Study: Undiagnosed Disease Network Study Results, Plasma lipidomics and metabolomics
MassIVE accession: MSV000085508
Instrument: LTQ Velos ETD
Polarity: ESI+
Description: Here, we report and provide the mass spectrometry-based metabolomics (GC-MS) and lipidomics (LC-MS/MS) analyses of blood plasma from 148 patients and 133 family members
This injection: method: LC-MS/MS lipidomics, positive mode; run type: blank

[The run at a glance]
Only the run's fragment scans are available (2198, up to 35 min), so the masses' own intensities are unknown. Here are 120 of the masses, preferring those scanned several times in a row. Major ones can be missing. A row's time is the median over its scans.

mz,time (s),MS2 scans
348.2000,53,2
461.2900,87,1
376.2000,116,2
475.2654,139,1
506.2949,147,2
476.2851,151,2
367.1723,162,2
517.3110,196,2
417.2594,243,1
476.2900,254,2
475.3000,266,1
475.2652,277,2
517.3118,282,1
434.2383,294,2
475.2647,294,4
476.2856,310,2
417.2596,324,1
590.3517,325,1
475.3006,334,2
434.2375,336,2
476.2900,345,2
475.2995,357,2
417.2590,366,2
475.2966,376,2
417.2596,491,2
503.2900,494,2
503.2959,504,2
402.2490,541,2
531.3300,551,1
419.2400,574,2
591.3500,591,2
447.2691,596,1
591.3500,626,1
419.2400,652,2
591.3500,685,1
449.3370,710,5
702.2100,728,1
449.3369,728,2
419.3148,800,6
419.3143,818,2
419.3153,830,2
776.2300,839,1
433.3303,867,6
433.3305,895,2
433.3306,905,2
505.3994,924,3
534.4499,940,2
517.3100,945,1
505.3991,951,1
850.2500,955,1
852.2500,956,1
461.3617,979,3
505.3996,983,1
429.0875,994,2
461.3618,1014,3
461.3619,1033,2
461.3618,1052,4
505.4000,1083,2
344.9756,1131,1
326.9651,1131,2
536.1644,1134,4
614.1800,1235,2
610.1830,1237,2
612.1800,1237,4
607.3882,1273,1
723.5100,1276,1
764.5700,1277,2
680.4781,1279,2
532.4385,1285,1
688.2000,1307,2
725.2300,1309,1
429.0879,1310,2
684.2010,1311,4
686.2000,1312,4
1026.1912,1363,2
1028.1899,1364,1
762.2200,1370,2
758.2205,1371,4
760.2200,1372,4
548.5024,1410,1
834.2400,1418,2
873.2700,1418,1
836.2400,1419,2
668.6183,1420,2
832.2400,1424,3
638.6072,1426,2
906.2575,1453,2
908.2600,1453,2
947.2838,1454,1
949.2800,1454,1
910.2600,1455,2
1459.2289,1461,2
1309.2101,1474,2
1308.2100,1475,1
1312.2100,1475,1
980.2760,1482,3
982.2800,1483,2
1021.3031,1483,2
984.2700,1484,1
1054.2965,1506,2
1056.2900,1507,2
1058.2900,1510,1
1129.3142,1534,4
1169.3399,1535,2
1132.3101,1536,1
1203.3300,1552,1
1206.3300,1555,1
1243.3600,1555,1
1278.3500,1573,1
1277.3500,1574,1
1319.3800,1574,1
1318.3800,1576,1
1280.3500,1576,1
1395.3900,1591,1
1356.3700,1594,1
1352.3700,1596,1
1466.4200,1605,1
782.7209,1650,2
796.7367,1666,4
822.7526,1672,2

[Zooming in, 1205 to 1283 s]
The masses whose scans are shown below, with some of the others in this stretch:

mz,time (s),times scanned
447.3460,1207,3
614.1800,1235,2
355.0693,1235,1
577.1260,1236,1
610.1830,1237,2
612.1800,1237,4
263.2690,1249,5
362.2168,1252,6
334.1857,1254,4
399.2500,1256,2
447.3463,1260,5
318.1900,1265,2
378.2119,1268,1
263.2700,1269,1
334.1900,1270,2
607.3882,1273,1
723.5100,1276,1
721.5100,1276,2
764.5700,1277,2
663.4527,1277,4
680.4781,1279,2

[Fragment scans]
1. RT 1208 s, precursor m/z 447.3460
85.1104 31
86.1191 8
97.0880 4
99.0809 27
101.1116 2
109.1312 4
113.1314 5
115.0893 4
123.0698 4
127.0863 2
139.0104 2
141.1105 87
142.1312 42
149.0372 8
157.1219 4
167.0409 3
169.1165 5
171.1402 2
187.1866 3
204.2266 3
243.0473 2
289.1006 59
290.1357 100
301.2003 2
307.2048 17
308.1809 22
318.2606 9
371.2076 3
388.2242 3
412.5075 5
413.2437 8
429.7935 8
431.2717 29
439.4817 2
Assigned ions: 113.1314 C8H17+, 99.0809 C6H11O+. Ion formula probably C28H47O4+. Some main peaks are unassigned, so the spectrum may be mixed.

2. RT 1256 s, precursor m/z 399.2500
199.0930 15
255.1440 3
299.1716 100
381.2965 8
The ion is C18H40O7P+. A better scan would help confirm this. Some main peaks are unassigned, so the spectrum may be mixed.

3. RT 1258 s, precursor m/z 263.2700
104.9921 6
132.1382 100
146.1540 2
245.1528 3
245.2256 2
Ion formula probably C14H35N2O2+.

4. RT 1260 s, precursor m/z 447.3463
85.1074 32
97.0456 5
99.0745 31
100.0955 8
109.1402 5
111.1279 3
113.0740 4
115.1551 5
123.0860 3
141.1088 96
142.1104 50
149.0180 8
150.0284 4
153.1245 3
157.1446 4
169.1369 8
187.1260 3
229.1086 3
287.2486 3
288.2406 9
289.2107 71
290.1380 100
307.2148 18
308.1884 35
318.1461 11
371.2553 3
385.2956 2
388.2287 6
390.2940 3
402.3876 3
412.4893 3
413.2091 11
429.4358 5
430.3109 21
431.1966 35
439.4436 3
Ion formula probably C28H47O4+. Some main peaks are unassigned, so the spectrum may be mixed.

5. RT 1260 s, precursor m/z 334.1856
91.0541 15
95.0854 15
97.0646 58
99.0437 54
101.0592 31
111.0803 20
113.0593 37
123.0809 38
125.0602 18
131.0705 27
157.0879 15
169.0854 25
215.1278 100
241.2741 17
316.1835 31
Ion formula probably C15H28NO7+. The call may need more than this one scan.

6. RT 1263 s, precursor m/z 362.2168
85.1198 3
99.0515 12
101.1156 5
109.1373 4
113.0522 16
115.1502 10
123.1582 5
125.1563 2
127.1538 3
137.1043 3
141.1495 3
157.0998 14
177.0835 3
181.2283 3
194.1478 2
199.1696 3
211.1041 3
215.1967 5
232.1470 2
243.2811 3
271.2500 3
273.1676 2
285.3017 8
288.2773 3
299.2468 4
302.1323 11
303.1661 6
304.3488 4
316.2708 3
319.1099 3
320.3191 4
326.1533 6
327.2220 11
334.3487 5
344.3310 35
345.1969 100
The ion is C17H32NO7+. A better scan would help confirm this.

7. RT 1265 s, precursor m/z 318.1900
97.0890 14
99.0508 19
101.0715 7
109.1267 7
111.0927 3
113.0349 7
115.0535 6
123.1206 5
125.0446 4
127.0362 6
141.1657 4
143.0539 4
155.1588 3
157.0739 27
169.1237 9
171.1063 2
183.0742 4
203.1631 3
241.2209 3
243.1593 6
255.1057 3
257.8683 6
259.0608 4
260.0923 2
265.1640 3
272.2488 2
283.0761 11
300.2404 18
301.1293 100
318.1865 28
The ion is C15H28NO6+. A better scan would help confirm this. Some main peaks are unassigned, so the spectrum may be mixed.

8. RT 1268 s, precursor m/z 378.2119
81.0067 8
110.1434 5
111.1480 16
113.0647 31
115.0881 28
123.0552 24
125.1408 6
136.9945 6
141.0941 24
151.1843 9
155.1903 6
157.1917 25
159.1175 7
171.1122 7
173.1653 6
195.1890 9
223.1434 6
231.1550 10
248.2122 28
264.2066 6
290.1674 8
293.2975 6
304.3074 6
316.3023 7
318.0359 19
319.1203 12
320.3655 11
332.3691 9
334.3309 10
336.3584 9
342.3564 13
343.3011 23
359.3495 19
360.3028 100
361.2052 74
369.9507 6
Ion formula probably C17H32NO8+. A better scan would help confirm this.

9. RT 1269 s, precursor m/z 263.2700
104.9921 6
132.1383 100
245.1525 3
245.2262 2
Ion formula probably C14H35N2O2+.

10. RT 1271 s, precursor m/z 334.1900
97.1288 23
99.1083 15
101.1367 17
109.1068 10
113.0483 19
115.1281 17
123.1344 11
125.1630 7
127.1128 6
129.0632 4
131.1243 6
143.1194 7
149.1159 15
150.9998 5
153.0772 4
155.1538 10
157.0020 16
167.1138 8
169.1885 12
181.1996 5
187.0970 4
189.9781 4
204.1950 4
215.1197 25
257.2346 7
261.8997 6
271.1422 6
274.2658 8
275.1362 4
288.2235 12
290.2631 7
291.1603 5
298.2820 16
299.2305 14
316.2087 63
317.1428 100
Small ions: 155.1538 C9H19N2+, 127.1128 C8H15O+. Formula: undetermined. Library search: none.

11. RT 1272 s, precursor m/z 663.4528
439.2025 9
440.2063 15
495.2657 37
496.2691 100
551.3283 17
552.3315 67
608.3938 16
Likely Tris(2,4-di-tert-butylphenyl)phosphate, CC(C)(C)c1ccc(OP(=O)(Oc2ccc(C(C)(C)C)cc2C(C)(C)C)Oc2ccc(C(C)(C)C)cc2C(C)(C)C)c(C(C)(C)C)c1 (C42H63O4P, [M+H]+).

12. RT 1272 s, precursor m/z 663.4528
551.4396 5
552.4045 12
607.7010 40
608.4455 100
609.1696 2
The ion is C42H64O4P+. A better scan would help confirm this. Some main peaks are unassigned, so the spectrum may be mixed.

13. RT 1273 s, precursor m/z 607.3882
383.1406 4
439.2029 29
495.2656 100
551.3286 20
Losses from the precursor: C4H8 to 551.3286. Fragments: 551.3286 C34H48O4P+, 495.2656 C30H40O4P+, 439.2029 C26H32O4P+. Ion C38H56O4P+, likely [M+H]+ of C38H55O4P; structure open. Likely class: Organic phosphoric acids and derivatives.
Structure candidates for C38H55O4P [M+H]+, most likely first: CC(C)(C)c1ccc(OP(=O)(Oc2ccc(C(C)(C)C)cc2C(C)(C)C)Oc2ccc(C(C)(C)C)cc2C(C)(C)C)cc1 (in silico) (16%); (2-tert-butylphenyl) bis(2,4-ditert-butylphenyl) phosphate, CC(C)(C)c1ccc(OP(=O)(Oc2ccccc2C(C)(C)C)Oc2ccc(C(C)(C)C)cc2C(C)(C)C)c(C(C)(C)C)c1 (4%); not listed (80%)

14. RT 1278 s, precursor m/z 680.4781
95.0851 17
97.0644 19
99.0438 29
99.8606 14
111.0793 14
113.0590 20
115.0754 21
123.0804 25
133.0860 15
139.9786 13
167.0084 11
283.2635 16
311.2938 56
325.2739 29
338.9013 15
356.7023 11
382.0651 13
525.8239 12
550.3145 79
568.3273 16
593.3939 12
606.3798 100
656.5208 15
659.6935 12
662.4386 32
Ion formula probably C42H67NO4P+. Another ion of the same compound would help confirm this.

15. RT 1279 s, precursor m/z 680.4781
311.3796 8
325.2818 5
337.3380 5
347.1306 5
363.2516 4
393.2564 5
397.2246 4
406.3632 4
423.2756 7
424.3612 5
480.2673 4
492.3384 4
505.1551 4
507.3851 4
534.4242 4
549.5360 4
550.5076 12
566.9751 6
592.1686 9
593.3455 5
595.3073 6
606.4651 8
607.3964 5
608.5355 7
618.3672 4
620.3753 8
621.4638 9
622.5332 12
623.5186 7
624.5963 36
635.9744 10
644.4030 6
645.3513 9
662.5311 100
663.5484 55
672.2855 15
Ion formula probably C42H67NO4P+. Another ion of the same compound would help confirm this.

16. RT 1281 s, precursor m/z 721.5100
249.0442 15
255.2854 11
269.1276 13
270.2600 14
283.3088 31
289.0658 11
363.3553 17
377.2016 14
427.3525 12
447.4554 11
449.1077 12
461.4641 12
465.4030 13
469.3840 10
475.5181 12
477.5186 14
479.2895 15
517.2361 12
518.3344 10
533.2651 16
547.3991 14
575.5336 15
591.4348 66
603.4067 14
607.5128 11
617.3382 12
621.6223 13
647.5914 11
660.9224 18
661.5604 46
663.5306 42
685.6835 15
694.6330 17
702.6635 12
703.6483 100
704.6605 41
Ion formula probably C38H73O12+. A better scan would help confirm this.

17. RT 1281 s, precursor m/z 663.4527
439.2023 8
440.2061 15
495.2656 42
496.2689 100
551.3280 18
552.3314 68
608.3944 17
Peaks explained: 551.3280 C34H48O4P+, 495.2656 C30H40O4P+, 439.2023 C26H32O4P+. Likely Tris(2,4-di-tert-butylphenyl)phosphate, CC(C)(C)c1ccc(OP(=O)(Oc2ccc(C(C)(C)C)cc2C(C)(C)C)Oc2ccc(C(C)(C)C)cc2C(C)(C)C)c(C(C)(C)C)c1 (C42H63O4P, [M+H]+).

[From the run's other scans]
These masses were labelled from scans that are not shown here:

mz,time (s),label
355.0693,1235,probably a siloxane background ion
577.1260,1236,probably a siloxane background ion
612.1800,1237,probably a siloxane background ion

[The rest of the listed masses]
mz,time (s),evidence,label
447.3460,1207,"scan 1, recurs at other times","tentatively C28H47O4+ (the spectrum may be mixed) (perhaps background, or a peak's tail)"
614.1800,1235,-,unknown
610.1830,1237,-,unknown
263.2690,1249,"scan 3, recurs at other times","tentatively C14H35N2O2+ (perhaps background, or a peak's tail)"
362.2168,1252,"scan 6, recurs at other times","probably C17H32NO7+ (perhaps background, or a peak's tail)"
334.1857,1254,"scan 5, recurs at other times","tentatively C15H28NO7+ (perhaps background, or a peak's tail)"
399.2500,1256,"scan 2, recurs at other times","probably C18H40O7P+ (the spectrum may be mixed) (perhaps background, or a peak's tail)"
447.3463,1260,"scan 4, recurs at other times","tentatively C28H47O4+ (the spectrum may be mixed) (perhaps background, or a peak's tail)"
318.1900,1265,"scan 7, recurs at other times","probably C15H28NO6+ (the spectrum may be mixed) (perhaps background, or a peak's tail)"
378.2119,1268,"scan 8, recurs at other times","tentatively C17H32NO8+ (perhaps background, or a peak's tail)"
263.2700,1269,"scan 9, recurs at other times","tentatively C14H35N2O2+ (perhaps background, or a peak's tail)"
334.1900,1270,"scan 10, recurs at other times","unknown (perhaps background, or a peak's tail)"
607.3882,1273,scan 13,probably C38H55O4P [M+H]+
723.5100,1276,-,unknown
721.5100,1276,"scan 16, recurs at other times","tentatively C38H73O12+ (perhaps background, or a peak's tail)"
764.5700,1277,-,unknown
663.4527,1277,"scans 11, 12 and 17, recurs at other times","likely Tris(2,4-di-tert-butylphenyl)phosphate, C42H63O4P [M+H]+, usually a lab contaminant (perhaps background, or a peak's tail)"
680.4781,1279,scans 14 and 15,tentatively C42H67NO4P+